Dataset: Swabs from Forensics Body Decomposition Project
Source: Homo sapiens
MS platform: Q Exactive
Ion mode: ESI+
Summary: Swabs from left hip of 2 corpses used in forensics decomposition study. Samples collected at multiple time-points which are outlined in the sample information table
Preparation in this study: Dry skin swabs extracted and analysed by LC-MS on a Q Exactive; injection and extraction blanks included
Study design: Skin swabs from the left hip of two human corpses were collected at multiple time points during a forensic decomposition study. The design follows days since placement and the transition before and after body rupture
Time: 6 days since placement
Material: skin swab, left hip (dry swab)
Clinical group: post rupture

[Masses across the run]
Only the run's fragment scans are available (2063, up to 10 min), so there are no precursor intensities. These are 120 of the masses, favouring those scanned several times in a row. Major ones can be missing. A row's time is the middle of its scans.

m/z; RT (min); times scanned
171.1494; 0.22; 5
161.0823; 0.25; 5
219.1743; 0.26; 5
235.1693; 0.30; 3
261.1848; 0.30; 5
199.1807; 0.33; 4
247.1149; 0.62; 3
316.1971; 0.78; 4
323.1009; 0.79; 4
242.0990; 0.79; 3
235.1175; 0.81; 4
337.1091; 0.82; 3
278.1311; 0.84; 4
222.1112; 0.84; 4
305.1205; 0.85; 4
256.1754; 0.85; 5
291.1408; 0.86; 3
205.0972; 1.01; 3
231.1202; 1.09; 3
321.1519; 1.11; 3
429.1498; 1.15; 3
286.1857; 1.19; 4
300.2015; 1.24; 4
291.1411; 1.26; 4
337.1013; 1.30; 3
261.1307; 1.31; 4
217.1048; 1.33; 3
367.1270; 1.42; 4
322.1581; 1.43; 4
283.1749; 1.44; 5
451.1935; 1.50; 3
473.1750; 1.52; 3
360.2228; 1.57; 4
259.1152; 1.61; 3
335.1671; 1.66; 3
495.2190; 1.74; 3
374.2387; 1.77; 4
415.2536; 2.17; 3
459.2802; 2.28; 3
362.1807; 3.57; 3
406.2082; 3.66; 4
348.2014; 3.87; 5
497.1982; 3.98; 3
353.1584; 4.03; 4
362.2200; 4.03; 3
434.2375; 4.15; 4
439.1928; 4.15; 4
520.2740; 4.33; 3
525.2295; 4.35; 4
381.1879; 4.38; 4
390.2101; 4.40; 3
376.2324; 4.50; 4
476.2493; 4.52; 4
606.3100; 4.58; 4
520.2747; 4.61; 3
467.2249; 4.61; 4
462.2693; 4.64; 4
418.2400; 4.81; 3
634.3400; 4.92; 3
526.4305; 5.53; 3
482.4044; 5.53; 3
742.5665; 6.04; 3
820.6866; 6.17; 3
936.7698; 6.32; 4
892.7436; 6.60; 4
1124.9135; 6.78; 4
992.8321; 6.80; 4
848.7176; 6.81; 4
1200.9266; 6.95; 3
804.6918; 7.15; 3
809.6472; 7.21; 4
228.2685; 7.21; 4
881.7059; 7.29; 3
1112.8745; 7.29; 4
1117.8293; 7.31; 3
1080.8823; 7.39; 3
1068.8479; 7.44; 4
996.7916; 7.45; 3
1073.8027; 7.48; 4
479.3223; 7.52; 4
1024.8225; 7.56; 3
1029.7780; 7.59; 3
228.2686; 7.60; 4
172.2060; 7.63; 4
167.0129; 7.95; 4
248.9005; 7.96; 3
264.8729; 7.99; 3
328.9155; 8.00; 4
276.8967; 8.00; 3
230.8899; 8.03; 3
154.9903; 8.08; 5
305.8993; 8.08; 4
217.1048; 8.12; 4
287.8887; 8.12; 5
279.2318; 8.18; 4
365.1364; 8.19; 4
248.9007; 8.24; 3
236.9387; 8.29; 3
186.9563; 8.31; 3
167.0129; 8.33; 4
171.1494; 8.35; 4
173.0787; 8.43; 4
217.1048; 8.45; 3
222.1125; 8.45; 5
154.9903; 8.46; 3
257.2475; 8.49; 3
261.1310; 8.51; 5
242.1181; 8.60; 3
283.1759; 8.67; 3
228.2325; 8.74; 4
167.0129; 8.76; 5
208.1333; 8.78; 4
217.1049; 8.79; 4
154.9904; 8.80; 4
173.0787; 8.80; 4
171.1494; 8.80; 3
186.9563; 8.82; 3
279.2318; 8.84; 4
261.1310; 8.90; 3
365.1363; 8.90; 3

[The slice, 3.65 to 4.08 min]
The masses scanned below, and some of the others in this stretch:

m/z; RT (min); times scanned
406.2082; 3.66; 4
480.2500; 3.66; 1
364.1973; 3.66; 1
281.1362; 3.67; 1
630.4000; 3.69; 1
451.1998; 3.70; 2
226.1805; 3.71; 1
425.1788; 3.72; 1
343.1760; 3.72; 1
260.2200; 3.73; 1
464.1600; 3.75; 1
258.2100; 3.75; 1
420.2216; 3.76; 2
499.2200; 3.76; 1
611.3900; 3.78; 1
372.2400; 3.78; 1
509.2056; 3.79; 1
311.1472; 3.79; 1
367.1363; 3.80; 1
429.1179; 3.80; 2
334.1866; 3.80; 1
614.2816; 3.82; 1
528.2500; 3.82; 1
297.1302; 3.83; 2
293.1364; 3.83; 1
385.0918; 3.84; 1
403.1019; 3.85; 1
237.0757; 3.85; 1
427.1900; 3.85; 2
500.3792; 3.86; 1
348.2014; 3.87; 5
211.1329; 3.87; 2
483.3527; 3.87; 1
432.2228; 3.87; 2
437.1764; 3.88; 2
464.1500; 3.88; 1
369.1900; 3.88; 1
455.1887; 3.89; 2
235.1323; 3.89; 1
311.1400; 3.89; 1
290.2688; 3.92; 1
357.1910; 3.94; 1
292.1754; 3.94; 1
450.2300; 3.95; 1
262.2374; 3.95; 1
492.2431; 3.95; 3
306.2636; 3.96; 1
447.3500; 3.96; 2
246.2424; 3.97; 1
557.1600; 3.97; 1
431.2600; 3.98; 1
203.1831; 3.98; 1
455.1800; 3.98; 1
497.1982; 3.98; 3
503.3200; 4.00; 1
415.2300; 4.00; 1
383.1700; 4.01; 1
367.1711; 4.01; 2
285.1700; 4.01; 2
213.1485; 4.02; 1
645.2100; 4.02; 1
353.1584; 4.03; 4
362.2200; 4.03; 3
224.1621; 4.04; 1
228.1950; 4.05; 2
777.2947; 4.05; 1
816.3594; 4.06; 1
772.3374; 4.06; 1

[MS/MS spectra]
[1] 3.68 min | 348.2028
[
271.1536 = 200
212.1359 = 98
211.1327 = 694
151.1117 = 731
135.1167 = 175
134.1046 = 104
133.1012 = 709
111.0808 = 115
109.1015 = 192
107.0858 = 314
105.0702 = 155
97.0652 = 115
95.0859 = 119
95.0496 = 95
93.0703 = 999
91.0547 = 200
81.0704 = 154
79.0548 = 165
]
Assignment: Likely formula C16H26O7 ([M+NH4]+, ion C16H30NO7+).
Peak assignments:
m/z 271.1536 C14H23O5+ loss of C2H7NO2
m/z 211.1327 C12H19O3+
m/z 151.1117 C10H15O+
m/z 135.1167 C10H15+
m/z 111.0808 C7H11O+
m/z 109.1015 C8H13+
m/z 107.0858 C8H11+
m/z 105.0702 C8H9+
m/z 97.0652 C6H9O+
m/z 95.0859 C7H11+
m/z 95.0496 C6H7O+
m/z 93.0703 C7H9+
m/z 91.0547 C7H7+
m/z 81.0704 C6H9+
m/z 79.0548 C6H7+

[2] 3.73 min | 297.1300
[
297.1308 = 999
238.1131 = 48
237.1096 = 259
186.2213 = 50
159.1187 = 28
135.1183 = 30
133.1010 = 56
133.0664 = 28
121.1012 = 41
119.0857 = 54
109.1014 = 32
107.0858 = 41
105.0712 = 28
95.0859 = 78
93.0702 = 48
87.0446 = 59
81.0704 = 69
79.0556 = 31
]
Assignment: Tentative composition C13H22NaO6+. This ion alone may not settle the call.
Peak assignments:
m/z 297.1308 C13H22NaO6+ precursor
m/z 237.1096 C11H18NaO4+ loss of C2H4O2
m/z 159.1187 C12H15+
m/z 135.1183 C10H15+
m/z 133.0664 C9H9O+
m/z 121.1012 C9H13+
m/z 119.0857 C9H11+
m/z 109.1014 C8H13+
m/z 107.0858 C8H11+
m/z 105.0712 C8H9+
m/z 95.0859 C7H11+
m/z 93.0702 C7H9+
m/z 87.0446 C4H7O2+
m/z 81.0704 C6H9+
m/z 79.0556 C6H7+

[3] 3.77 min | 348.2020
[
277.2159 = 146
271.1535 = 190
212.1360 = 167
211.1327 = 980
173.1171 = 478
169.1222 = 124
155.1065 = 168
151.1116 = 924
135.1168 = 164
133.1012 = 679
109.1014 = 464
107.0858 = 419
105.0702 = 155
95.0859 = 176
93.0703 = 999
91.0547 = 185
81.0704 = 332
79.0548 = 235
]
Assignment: Likely formula C16H26O7 ([M+NH4]+, ion C16H30NO7+).
Peak assignments:
m/z 271.1535 C14H23O5+ loss of C2H7NO2
m/z 211.1327 C12H19O3+
m/z 173.1171 C9H17O3+
m/z 169.1222 C10H17O2+
m/z 155.1065 C9H15O2+
m/z 151.1116 C10H15O+
m/z 135.1168 C10H15+
m/z 109.1014 C8H13+
m/z 107.0858 C8H11+
m/z 105.0702 C8H9+
m/z 95.0859 C7H11+
m/z 93.0703 C7H9+
m/z 91.0547 C7H7+
m/z 81.0704 C6H9+
m/z 79.0548 C6H7+

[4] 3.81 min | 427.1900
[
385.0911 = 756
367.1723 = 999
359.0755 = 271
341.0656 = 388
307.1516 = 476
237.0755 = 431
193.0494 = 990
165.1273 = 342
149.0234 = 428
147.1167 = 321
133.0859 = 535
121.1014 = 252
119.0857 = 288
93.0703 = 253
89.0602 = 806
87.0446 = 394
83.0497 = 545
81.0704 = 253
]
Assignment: Likely formula C19H32O9 ([M+Na]+, ion C19H32NaO9+). This ion alone may not settle the call.
Peak assignments:
m/z 367.1723 C17H28NaO7+ loss of C2H4O2
m/z 237.0755 C10H14NaO5+
m/z 165.1273 C11H17O+
m/z 149.0234 C8H5O3+
m/z 147.1167 C11H15+
m/z 121.1014 C9H13+
m/z 119.0857 C9H11+
m/z 93.0703 C7H9+
m/z 89.0602 C4H9O2+
m/z 87.0446 C4H7O2+
m/z 83.0497 C5H7O+
m/z 81.0704 C6H9+

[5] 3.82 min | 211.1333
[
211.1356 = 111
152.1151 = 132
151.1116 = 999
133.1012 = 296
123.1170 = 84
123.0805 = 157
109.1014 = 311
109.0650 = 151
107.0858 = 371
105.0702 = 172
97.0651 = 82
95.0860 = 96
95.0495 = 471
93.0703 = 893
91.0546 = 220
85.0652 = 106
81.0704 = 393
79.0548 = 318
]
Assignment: Ion formula C12H19O3+; adduct and structure open.
Peak assignments:
m/z 211.1356 C12H19O3+ precursor
m/z 151.1116 C10H15O+ loss of C2H4O2
m/z 123.1170 C9H15+ loss of C3H4O3
m/z 123.0805 C8H11O+ loss of C4H8O2
m/z 109.1014 C8H13+
m/z 109.0650 C7H9O+
m/z 107.0858 C8H11+
m/z 105.0702 C8H9+
m/z 97.0651 C6H9O+
m/z 95.0860 C7H11+
m/z 95.0495 C6H7O+
m/z 93.0703 C7H9+
m/z 91.0546 C7H7+
m/z 85.0652 C5H9O+
m/z 81.0704 C6H9+
m/z 79.0548 C6H7+

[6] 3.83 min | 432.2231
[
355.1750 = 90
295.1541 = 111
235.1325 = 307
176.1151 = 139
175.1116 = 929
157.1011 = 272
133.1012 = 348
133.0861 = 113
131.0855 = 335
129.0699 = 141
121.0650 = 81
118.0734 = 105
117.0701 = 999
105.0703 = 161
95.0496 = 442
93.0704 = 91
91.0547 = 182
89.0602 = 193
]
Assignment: Likely formula C20H30O9 ([M+NH4]+, ion C20H34NO9+).
Peak assignments:
m/z 355.1750 C18H27O7+ loss of C2H7NO2
m/z 295.1541 C16H23O5+
m/z 235.1325 C14H19O3+
m/z 175.1116 C12H15O+
m/z 157.1011 C12H13+
m/z 131.0855 C10H11+
m/z 129.0699 C10H9+
m/z 121.0650 C8H9O+
m/z 117.0701 C9H9+
m/z 105.0703 C8H9+
m/z 95.0496 C6H7O+
m/z 93.0704 C7H9+
m/z 91.0547 C7H7+
m/z 89.0602 C4H9O2+

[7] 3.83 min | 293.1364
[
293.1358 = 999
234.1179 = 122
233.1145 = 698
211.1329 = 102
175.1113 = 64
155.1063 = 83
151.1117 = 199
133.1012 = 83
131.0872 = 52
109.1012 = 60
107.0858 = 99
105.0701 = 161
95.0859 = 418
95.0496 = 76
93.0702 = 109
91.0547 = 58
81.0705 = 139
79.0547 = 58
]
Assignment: Tentative composition C14H22NaO5+.
Peak assignments:
m/z 293.1358 C14H22NaO5+ precursor
m/z 233.1145 C12H18NaO3+ loss of C2H4O2
m/z 151.1117 C10H15O+
m/z 131.0872 C10H11+
m/z 109.1012 C8H13+
m/z 107.0858 C8H11+
m/z 105.0701 C8H9+
m/z 95.0859 C7H11+
m/z 95.0496 C6H7O+
m/z 93.0702 C7H9+
m/z 91.0547 C7H7+
m/z 81.0705 C6H9+
m/z 79.0547 C6H7+

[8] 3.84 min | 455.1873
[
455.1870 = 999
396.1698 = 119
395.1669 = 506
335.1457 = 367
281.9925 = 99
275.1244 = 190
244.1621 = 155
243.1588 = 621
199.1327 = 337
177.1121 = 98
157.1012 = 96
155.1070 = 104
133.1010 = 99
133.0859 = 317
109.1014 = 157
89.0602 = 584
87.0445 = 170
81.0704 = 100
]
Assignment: Tentative composition C20H32NaO10+. This ion alone may not settle the call.
Peak assignments:
m/z 455.1870 C20H32NaO10+ precursor
m/z 395.1669 C18H28NaO8+ loss of C2H4O2
m/z 335.1457 C16H24NaO6+
m/z 275.1244 C14H20NaO4+
m/z 157.1012 C12H13+
m/z 155.1070 C9H15O2+
m/z 109.1014 C8H13+
m/z 89.0602 C4H9O2+
m/z 87.0445 C4H7O2+
m/z 81.0704 C6H9+

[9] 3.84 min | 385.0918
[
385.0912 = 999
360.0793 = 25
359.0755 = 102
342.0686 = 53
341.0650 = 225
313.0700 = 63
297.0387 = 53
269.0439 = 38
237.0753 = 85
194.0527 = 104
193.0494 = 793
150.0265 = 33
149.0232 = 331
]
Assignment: Ion formula C20H17O8+; adduct and structure open.
Peak assignments:
m/z 385.0912 C20H17O8+ precursor
m/z 359.0755 C18H15O8+ loss of C2H2
m/z 341.0650 C18H13O7+ loss of C2H4O
m/z 313.0700 C17H13O6+ loss of C3H4O2
m/z 297.0387 C16H9O6+ loss of C4H8O2
m/z 269.0439 C15H9O5+
m/z 237.0753 C12H13O5+
m/z 193.0494 C10H9O4+
m/z 149.0232 C8H5O3+

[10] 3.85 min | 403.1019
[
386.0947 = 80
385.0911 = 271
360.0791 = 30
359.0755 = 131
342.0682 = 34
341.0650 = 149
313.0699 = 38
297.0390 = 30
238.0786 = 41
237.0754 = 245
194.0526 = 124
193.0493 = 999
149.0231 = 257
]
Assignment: Tentatively O=C(O)c1ccc(C(=O)OCCOC(=O)c2ccc(C(=O)OCCO)cc2)cc1 (C20H18O9, [M+H]+).
Chance of each structure for C20H18O9 [M+H]+:
O=C(O)c1ccc(C(=O)OCCOC(=O)c2ccc(C(=O)OCCO)cc2)cc1, p=0.57
O=C(O)c1ccc(C(=O)OCCOCCOC(=O)c2ccc(C(=O)O)cc2)cc1, p=0.03
something else, p=0.40
Peak assignments:
m/z 385.0911 C20H17O8+ loss of H2O
m/z 359.0755 C18H15O8+ loss of C2H4O
m/z 341.0650 C18H13O7+ loss of C2H6O2
m/z 237.0754 C12H13O5+
m/z 193.0493 C10H9O4+
m/z 149.0231 C8H5O3+

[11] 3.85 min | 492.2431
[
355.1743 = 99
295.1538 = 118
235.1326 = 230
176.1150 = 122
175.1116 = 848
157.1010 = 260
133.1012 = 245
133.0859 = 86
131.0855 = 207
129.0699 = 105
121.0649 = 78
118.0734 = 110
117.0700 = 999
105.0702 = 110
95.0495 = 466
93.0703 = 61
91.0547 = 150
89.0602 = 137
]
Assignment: Likely formula C22H34O11 ([M+NH4]+, ion C22H38NO11+).
Peak assignments:
m/z 355.1743 C18H27O7+
m/z 295.1538 C16H23O5+
m/z 235.1326 C14H19O3+
m/z 175.1116 C12H15O+
m/z 157.1010 C12H13+
m/z 131.0855 C10H11+
m/z 129.0699 C10H9+
m/z 121.0649 C8H9O+
m/z 117.0700 C9H9+
m/z 105.0702 C8H9+
m/z 95.0495 C6H7O+
m/z 93.0703 C7H9+
m/z 91.0547 C7H7+
m/z 89.0602 C4H9O2+

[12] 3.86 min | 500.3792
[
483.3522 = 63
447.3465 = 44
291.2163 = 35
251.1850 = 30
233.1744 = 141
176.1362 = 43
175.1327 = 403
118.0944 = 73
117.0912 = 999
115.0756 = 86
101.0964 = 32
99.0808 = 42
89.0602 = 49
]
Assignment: Likely PPG (8), CC(O)COC(C)COC(C)COC(C)COC(C)COC(C)COC(C)COC(C)CO (C24H50O9, [M+NH4]+).
Chance of each structure for C24H50O9 [M+NH4]+:
PPG (8), CC(O)COC(C)COC(C)COC(C)COC(C)COC(C)COC(C)COC(C)CO, p=0.76
OCCCOCCCOCCCOCCCOCCCOCCCOCCCOCCCO, p=0.05
CC(O)COC(C)COC(C)COC(C)COCC(C)OCC(C)OCC(C)OCC(C)O, p=0.04
something else, p=0.15
Peak assignments:
m/z 483.3522 C24H51O9+ loss of NH3
m/z 233.1744 C12H25O4+
m/z 175.1327 C9H19O3+
m/z 117.0912 C6H13O2+
m/z 115.0756 C6H11O2+
m/z 99.0808 C6H11O+
m/z 89.0602 C4H9O2+

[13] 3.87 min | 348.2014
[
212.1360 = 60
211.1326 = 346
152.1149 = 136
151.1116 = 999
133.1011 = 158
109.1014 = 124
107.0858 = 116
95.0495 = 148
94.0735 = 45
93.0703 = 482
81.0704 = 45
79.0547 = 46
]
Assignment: Likely formula C16H26O7 ([M+NH4]+, ion C16H30NO7+).
Peak assignments:
m/z 211.1326 C12H19O3+
m/z 151.1116 C10H15O+
m/z 109.1014 C8H13+
m/z 107.0858 C8H11+
m/z 95.0495 C6H7O+
m/z 93.0703 C7H9+
m/z 81.0704 C6H9+
m/z 79.0547 C6H7+

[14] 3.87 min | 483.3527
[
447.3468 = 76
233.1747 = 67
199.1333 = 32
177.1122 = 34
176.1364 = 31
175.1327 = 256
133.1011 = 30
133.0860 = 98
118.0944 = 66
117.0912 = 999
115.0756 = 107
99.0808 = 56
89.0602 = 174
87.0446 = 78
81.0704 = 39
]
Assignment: Elutes with scan 12, and the two masses fit one molecule, C24H50O9, as [M+NH4]+ there and [M+H]+ here. Tentatively PPG (8), CC(O)COC(C)COC(C)COC(C)COC(C)COC(C)COC(C)COC(C)CO (C24H50O9, [M+H]+).
Chance of each structure for C24H50O9 [M+H]+:
PPG (8), CC(O)COC(C)COC(C)COC(C)COC(C)COC(C)COC(C)COC(C)CO, p=0.61
OCCCOCCCOCCCOCCCOCCCOCCCOCCCOCCCO, p=0.03
CC(O)COC(C)COC(C)COC(C)COCC(C)OCC(C)OCC(C)OCC(C)O, p=0.03
something else, p=0.33
Peak assignments:
m/z 233.1747 C12H25O4+
m/z 175.1327 C9H19O3+
m/z 117.0912 C6H13O2+
m/z 115.0756 C6H11O2+
m/z 99.0808 C6H11O+
m/z 89.0602 C4H9O2+
m/z 87.0446 C4H7O2+

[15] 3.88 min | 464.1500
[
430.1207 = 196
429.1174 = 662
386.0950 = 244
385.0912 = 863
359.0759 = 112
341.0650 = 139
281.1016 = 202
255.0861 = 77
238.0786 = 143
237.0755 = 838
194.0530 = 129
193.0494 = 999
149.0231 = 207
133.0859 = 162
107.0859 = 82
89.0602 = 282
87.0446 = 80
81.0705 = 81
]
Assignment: Tentative formulas, best first: C17H26N3O12+, score 0.11. Mass differences fit H2O + NH3 to 429.1174. Low-mass fragments fit 89.0602 C4H9O2+, 87.0446 C4H7O2+, 81.0705 C6H9+. Possible markers: 89.0602 (polyethylene glycol unit).

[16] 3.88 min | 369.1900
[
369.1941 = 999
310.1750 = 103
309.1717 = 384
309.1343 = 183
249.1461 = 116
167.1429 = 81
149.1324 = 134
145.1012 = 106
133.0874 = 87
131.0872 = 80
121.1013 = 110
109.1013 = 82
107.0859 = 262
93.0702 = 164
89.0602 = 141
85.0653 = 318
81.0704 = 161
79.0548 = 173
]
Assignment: Tentative formulas, best first: C19H29O7+, score 0.48. Mass differences fit C2H4O2 to 309.1717. Low-mass fragments fit 89.0602 C4H9O2+, 81.0704 C6H9+, 79.0548 C6H7+. Possible markers: 89.0602 (polyethylene glycol unit).

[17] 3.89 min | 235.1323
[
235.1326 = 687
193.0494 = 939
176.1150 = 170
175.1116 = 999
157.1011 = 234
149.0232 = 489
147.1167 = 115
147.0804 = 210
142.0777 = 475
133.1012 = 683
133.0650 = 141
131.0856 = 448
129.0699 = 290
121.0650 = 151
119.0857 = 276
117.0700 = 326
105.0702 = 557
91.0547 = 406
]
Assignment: Likely formula C14H18O3 ([M+H]+, ion C14H19O3+).
Peak assignments:
m/z 235.1326 C14H19O3+ precursor
m/z 175.1116 C12H15O+ loss of C2H4O2
m/z 157.1011 C12H13+ loss of C2H6O3
m/z 149.0232 C8H5O3+ loss of C6H14
m/z 147.1167 C11H15+ loss of C3H4O3
m/z 147.0804 C10H11O+ loss of C4H8O2
m/z 133.0650 C9H9O+
m/z 131.0856 C10H11+
m/z 129.0699 C10H9+
m/z 121.0650 C8H9O+
m/z 119.0857 C9H11+
m/z 117.0700 C9H9+
m/z 105.0702 C8H9+
m/z 91.0547 C7H7+

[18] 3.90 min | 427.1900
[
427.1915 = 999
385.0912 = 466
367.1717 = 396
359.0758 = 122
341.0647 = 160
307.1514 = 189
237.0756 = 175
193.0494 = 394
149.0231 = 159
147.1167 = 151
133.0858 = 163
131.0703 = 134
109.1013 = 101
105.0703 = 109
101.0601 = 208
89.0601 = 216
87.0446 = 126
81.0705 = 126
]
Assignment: Tentative composition C19H32NaO9+. This ion alone may not settle the call.
Peak assignments:
m/z 427.1915 C19H32NaO9+ precursor
m/z 367.1717 C17H28NaO7+ loss of C2H4O2
m/z 237.0756 C10H14NaO5+
m/z 149.0231 C8H5O3+
m/z 147.1167 C11H15+
m/z 131.0703 C6H11O3+
m/z 109.1013 C8H13+
m/z 105.0703 C8H9+
m/z 101.0601 C5H9O2+
m/z 89.0601 C4H9O2+
m/z 87.0446 C4H7O2+
m/z 81.0705 C6H9+

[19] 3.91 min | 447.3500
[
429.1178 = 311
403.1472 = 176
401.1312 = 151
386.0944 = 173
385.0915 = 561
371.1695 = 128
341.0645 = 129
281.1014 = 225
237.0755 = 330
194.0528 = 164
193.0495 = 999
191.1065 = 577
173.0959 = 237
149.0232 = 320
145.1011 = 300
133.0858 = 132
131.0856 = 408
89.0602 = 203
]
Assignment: Tentative composition C28H47O4+. A better scan would help confirm this.
Peak assignments:
m/z 193.0495 C10H9O4+
m/z 191.1065 C12H15O2+
m/z 173.0959 C12H13O+
m/z 149.0232 C8H5O3+
m/z 145.1011 C11H13+
m/z 131.0856 C10H11+

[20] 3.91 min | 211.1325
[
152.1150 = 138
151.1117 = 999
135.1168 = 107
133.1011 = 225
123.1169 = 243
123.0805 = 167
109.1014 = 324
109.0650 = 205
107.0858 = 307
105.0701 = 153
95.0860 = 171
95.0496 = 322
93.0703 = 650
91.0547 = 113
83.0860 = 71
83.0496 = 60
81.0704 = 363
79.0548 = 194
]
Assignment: Ion formula C12H19O3+; adduct and structure open. A better scan would help confirm this.
Peak assignments:
m/z 151.1117 C10H15O+ loss of C2H4O2
m/z 135.1168 C10H15+ loss of C2H4O3
m/z 123.1169 C9H15+ loss of C3H4O3
m/z 123.0805 C8H11O+ loss of C4H8O2
m/z 109.1014 C8H13+
m/z 109.0650 C7H9O+
m/z 107.0858 C8H11+
m/z 105.0701 C8H9+
m/z 95.0860 C7H11+
m/z 95.0496 C6H7O+
m/z 93.0703 C7H9+
m/z 91.0547 C7H7+
m/z 83.0860 C6H11+
m/z 83.0496 C5H7O+
m/z 81.0704 C6H9+
m/z 79.0548 C6H7+

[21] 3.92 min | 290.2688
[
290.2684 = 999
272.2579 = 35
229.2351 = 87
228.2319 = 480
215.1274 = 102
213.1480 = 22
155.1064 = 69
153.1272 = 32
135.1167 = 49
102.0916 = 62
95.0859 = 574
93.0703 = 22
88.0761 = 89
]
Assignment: [M+H]+ of C16H35NO3; a weak lead is 2-[decyl-[2-(2-hydroxyethoxy)ethyl]amino]ethanol, CCCCCCCCCCN(CCO)CCOCCO or something close to it.
Peak assignments:
m/z 290.2684 C16H36NO3+ precursor
m/z 272.2579 C16H34NO2+ loss of H2O
m/z 228.2319 C14H30NO+ loss of C2H6O2
m/z 155.1064 C9H15O2+
m/z 153.1272 C10H17O+
m/z 135.1167 C10H15+
m/z 102.0916 C5H12NO+
m/z 95.0859 C7H11+
m/z 88.0761 C4H10NO+

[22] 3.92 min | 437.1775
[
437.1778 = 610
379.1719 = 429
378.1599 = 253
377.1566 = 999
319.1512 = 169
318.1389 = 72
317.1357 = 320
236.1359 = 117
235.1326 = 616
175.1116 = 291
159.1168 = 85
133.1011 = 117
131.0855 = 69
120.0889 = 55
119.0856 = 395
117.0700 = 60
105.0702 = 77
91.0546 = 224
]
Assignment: Appears at about the same time as scan 6, and together they fit one molecule, C20H30O9, as [M+NH4]+ there and [M+Na]+ here. That would make the ion C20H30NaO9+.
Chance of each structure for C20H30O9 [M+Na]+:
C=C(CCOC(C)=O)CC1CC(OC(C)=O)C(OC(C)=O)C(CCOC(C)=O)O1, p=0.11
CC(=O)OC(C)CC(CC(CC1CC2CC(CC(=O)O2)O1)OC(C)=O)OC(C)=O (in silico), p=0.09
CC(=O)OC(C)CC(CC(CC1CC(OC(C)=O)C=CO1)OC(C)=O)OC(C)=O (in silico), p=0.05
C=CC(CC(COC(C)=O)OC(C)=O)OC(C=C)CC(COC(C)=O)OC(C)=O, p=0.04
something else, p=0.71
Peak assignments:
m/z 437.1778 C20H30NaO9+ precursor
m/z 377.1566 C18H26NaO7+ loss of C2H4O2
m/z 159.1168 C12H15+
m/z 131.0855 C10H11+
m/z 119.0856 C9H11+
m/z 117.0700 C9H9+
m/z 105.0702 C8H9+
m/z 91.0546 C7H7+

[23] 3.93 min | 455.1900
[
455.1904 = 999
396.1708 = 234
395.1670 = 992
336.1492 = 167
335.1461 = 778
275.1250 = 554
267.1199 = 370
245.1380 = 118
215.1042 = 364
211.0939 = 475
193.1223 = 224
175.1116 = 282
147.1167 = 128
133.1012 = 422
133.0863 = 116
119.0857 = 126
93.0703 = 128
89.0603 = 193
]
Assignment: Likely formula C20H32O10 ([M+Na]+, ion C20H32NaO10+).
Chance of each structure for C20H32O10 [M+Na]+:
5,6,7,8-tetraacetyloxydodecanoic acid, CCCCC(OC(C)=O)C(OC(C)=O)C(OC(C)=O)C(CCCC(=O)O)OC(C)=O, p=0.20
something else, p=0.80
Peak assignments:
m/z 455.1904 C20H32NaO10+ precursor
m/z 395.1670 C18H28NaO8+ loss of C2H4O2
m/z 275.1250 C14H20NaO4+
m/z 267.1199 C12H20NaO5+
m/z 215.1042 C12H16NaO2+
m/z 211.0939 C9H16NaO4+
m/z 147.1167 C11H15+
m/z 119.0857 C9H11+
m/z 93.0703 C7H9+
m/z 89.0603 C4H9O2+

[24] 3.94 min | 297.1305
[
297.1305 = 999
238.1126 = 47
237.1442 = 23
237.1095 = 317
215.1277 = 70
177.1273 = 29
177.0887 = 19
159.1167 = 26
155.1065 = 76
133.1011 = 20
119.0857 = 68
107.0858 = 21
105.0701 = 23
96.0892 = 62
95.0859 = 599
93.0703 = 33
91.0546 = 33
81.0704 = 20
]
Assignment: Likely formula C13H22O6 ([M+Na]+, ion C13H22NaO6+).
Chance of each structure for C13H22O6 [M+Na]+:
(3,5-diacetyloxy-2,4-dimethylpentyl) acetate, CC(=O)OCC(C)C(OC(C)=O)C(C)COC(C)=O, p=0.05
2,2-bis(acetyloxymethyl)pentyl acetate, CCCC(COC(C)=O)(COC(C)=O)COC(C)=O, p=0.05
4,7-diacetyloxyheptyl acetate, CC(=O)OCCCC(CCCOC(C)=O)OC(C)=O, p=0.04
something else, p=0.86
Peak assignments:
m/z 297.1305 C13H22NaO6+ precursor
m/z 237.1095 C11H18NaO4+ loss of C2H4O2
m/z 159.1167 C12H15+
m/z 155.1065 C9H15O2+
m/z 119.0857 C9H11+
m/z 95.0859 C7H11+
m/z 93.0703 C7H9+
m/z 91.0546 C7H7+

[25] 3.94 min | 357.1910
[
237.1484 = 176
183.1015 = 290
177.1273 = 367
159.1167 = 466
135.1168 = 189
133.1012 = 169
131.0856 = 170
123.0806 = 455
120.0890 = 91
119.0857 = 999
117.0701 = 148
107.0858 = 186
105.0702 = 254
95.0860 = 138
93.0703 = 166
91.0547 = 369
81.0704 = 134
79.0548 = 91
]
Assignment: Likely formula C18H28O7 ([M+H]+, ion C18H29O7+).
Peak assignments:
m/z 237.1484 C14H21O3+
m/z 183.1015 C10H15O3+
m/z 177.1273 C12H17O+
m/z 159.1167 C12H15+
m/z 135.1168 C10H15+
m/z 131.0856 C10H11+
m/z 123.0806 C8H11O+
m/z 119.0857 C9H11+
m/z 117.0701 C9H9+
m/z 107.0858 C8H11+
m/z 105.0702 C8H9+
m/z 95.0860 C7H11+
m/z 93.0703 C7H9+
m/z 91.0547 C7H7+
m/z 81.0704 C6H9+
m/z 79.0548 C6H7+

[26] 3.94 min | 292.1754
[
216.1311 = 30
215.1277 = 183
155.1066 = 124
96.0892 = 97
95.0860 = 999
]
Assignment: Likely formula C13H22O6 ([M+NH4]+, ion C13H26NO6+).
Peak assignments:
m/z 215.1277 C11H19O4+ loss of C2H7NO2
m/z 155.1066 C9H15O2+
m/z 95.0860 C7H11+

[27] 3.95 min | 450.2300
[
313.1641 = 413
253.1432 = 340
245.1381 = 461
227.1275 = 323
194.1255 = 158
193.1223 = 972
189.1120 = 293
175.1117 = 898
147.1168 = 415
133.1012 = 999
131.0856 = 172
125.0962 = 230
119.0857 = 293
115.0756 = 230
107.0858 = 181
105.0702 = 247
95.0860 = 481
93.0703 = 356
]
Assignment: Elutes with scan 23, and together they fit one molecule, C20H32O10, as [M+Na]+ there and [M+NH4]+ here. So this ion is probably C20H36NO10+.
Peak assignments:
m/z 313.1641 C16H25O6+
m/z 253.1432 C14H21O4+
m/z 245.1381 C12H21O5+
m/z 227.1275 C12H19O4+
m/z 193.1223 C12H17O2+
m/z 189.1120 C9H17O4+
m/z 175.1117 C12H15O+
m/z 147.1168 C11H15+
m/z 131.0856 C10H11+
m/z 125.0962 C8H13O+
m/z 119.0857 C9H11+
m/z 115.0756 C6H11O2+
m/z 107.0858 C8H11+
m/z 105.0702 C8H9+
m/z 95.0860 C7H11+
m/z 93.0703 C7H9+

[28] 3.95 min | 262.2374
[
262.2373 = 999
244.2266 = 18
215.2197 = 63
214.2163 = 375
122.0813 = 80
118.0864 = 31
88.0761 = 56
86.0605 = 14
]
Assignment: Likely formula C14H31NO3 ([M+H]+, ion C14H32NO3+).
Chance of each structure for C14H31NO3 [M+H]+:
N,N-bis(2-hydroxyethyl)decan-1-amine oxide, CCCCCCCCCC[N+]([O-])(CCO)CCO, p=0.35
something else, p=0.65
Peak assignments:
m/z 262.2373 C14H32NO3+ precursor
m/z 244.2266 C14H30NO2+ loss of H2O
m/z 214.2163 C13H28NO+ loss of CH4O2
m/z 122.0813 C4H12NO3+
m/z 118.0864 C5H12NO2+
m/z 88.0761 C4H10NO+

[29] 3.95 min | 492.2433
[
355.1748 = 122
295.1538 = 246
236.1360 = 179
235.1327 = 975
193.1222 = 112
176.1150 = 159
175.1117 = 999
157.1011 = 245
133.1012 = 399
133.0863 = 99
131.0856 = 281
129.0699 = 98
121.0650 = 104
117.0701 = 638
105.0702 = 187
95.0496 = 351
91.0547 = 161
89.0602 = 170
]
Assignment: Likely formula C22H34O11 ([M+NH4]+, ion C22H38NO11+). A better scan would help confirm this.
Peak assignments:
m/z 355.1748 C18H27O7+
m/z 295.1538 C16H23O5+
m/z 235.1327 C14H19O3+
m/z 193.1222 C12H17O2+
m/z 175.1117 C12H15O+
m/z 157.1011 C12H13+
m/z 131.0856 C10H11+
m/z 129.0699 C10H9+
m/z 121.0650 C8H9O+
m/z 117.0701 C9H9+
m/z 105.0702 C8H9+
m/z 95.0496 C6H7O+
m/z 91.0547 C7H7+
m/z 89.0602 C4H9O2+

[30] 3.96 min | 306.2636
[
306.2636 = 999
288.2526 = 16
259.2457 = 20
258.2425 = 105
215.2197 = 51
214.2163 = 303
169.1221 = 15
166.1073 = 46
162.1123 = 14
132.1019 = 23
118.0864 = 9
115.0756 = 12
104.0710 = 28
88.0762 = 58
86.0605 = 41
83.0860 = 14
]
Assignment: Tentative formulas, best first: C16H36NO4+, score 0.79. Assuming C16H36NO4+: fragments: 288.2526 C16H34NO3+, 258.2425 C15H32NO2+, 214.2163 C13H28NO+, 166.1073 C6H16NO4+, 162.1123 C7H16NO3+, 132.1019 C6H14NO2+, 115.0756 C6H11O2+, 104.0710 C4H10NO2+, 88.0762 C4H10NO+, 86.0605 C4H8NO+, 83.0860 C6H11+.

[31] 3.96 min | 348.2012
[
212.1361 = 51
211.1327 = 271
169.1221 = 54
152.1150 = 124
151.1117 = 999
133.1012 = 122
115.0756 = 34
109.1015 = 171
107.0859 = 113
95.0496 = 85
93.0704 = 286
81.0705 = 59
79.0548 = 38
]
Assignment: Likely formula C16H26O7 ([M+NH4]+, ion C16H30NO7+).
Peak assignments:
m/z 211.1327 C12H19O3+
m/z 169.1221 C10H17O2+
m/z 151.1117 C10H15O+
m/z 109.1015 C8H13+
m/z 107.0859 C8H11+
m/z 95.0496 C6H7O+
m/z 93.0704 C7H9+
m/z 81.0705 C6H9+

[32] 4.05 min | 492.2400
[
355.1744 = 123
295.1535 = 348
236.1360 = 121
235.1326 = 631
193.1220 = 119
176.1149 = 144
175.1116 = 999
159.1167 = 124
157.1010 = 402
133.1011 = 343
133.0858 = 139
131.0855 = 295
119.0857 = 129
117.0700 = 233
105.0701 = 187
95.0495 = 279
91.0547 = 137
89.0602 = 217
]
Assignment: Likely formula C22H34O11 ([M+NH4]+, ion C22H38NO11+).
Peak assignments:
m/z 355.1744 C18H27O7+
m/z 295.1535 C16H23O5+
m/z 235.1326 C14H19O3+
m/z 193.1220 C12H17O2+
m/z 175.1116 C12H15O+
m/z 159.1167 C12H15+
m/z 157.1010 C12H13+
m/z 131.0855 C10H11+
m/z 119.0857 C9H11+
m/z 117.0700 C9H9+
m/z 105.0701 C8H9+
m/z 95.0495 C6H7O+
m/z 91.0547 C7H7+
m/z 89.0602 C4H9O2+

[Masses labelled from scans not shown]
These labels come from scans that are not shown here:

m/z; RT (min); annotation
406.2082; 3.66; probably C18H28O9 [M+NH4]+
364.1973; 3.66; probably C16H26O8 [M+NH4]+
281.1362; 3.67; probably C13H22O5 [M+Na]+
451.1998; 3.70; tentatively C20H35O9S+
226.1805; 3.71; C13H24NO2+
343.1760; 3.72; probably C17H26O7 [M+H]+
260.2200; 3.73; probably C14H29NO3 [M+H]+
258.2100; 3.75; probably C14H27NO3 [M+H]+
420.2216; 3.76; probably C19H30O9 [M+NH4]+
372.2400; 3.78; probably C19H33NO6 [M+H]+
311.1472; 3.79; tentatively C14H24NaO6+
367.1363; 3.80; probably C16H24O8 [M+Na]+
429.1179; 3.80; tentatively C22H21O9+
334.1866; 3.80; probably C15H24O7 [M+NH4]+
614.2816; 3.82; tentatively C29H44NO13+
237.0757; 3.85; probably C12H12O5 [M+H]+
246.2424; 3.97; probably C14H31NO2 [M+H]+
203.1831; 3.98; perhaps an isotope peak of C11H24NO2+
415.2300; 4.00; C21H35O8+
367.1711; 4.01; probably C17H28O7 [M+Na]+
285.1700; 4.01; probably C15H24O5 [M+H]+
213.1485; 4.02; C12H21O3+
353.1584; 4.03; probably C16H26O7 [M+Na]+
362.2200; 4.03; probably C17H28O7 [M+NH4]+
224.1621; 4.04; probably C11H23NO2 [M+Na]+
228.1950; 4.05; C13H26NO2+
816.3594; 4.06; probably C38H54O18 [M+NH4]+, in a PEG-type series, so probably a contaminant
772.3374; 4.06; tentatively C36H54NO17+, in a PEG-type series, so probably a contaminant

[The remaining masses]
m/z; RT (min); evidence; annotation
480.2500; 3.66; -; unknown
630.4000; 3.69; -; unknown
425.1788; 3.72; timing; probably [M+Na]+ of the molecule that gives 420.2216 (C19H30O9)
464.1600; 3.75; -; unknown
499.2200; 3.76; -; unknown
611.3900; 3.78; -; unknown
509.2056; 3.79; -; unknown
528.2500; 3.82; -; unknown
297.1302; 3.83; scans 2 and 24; probably C13H22O6 [M+Na]+
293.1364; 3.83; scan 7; tentatively C14H22NaO5+
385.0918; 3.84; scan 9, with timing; probably [M+H-H2O]+ of the molecule that gives 403.1019 (C20H18O9), usually a lab contaminant
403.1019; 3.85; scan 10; tentatively O=C(O)c1ccc(C(=O)OCCOC(=O)c2ccc(C(=O)OCCO)cc2)cc1, C20H18O9 [M+H]+, usually a lab contaminant
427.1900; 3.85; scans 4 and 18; probably C19H32O9 [M+Na]+
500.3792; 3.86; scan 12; likely PPG (8), C24H50O9 [M+NH4]+, usually a lab contaminant
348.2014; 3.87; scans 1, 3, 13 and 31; probably C16H26O7 [M+NH4]+
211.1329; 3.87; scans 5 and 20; C12H19O3+
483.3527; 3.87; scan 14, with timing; probably [M+H]+ of the molecule that gives 500.3792 (likely PPG (8)), usually a lab contaminant
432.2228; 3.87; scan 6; probably C20H30O9 [M+NH4]+
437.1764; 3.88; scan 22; probably C20H30O9 [M+Na]+
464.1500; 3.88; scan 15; unknown
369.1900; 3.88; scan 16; unknown
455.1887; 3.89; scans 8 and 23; probably C20H32O10 [M+Na]+
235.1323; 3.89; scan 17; probably C14H18O3 [M+H]+
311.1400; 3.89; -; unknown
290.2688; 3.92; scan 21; tentatively 2-[decyl-[2-(2-hydroxyethoxy)ethyl]amino]ethanol or an isomer, C16H35NO3 [M+H]+, usually a lab contaminant
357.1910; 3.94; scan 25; probably C18H28O7 [M+H]+
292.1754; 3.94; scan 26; probably C13H22O6 [M+NH4]+
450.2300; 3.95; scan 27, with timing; probably [M+NH4]+ of the molecule that gives 455.1887 (C20H32O10)
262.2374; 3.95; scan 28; probably C14H31NO3 [M+H]+
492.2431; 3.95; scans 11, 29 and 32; probably C22H34O11 [M+NH4]+
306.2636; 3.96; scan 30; unknown
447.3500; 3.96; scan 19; tentatively C28H47O4+
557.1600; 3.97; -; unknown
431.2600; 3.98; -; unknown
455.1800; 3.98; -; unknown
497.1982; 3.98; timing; probably [M+Na]+ of the molecule that gives 492.2431 (C22H34O11)
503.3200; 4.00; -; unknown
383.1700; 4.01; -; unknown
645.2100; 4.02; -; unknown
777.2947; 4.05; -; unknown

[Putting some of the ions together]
- At 3.76 min, 2 masses probably come from one molecule, C19H30O9: 420.2216 [M+NH4]+ and 425.1788 [M+Na]+.
- At 3.85 min, 2 masses probably come from one molecule, tentatively O=C(O)c1ccc(C(=O)OCCOC(=O)c2ccc(C(=O)OCCO)cc2)cc1 (C20H18O9), usually a lab contaminant: 403.1019 [M+H]+ and 385.0918 [M+H-H2O]+.
- At 3.86 min, 2 masses probably come from one molecule, likely PPG (8) (C24H50O9), usually a lab contaminant: 500.3792 [M+NH4]+ and 483.3527 [M+H]+.
- At 3.89 min, 2 masses probably come from one molecule, C20H32O10: 455.1887 [M+Na]+ and 450.2300 [M+NH4]+.
- At 3.95 min, 2 masses probably come from one molecule, C22H34O11: 492.2431 [M+NH4]+ and 497.1982 [M+Na]+.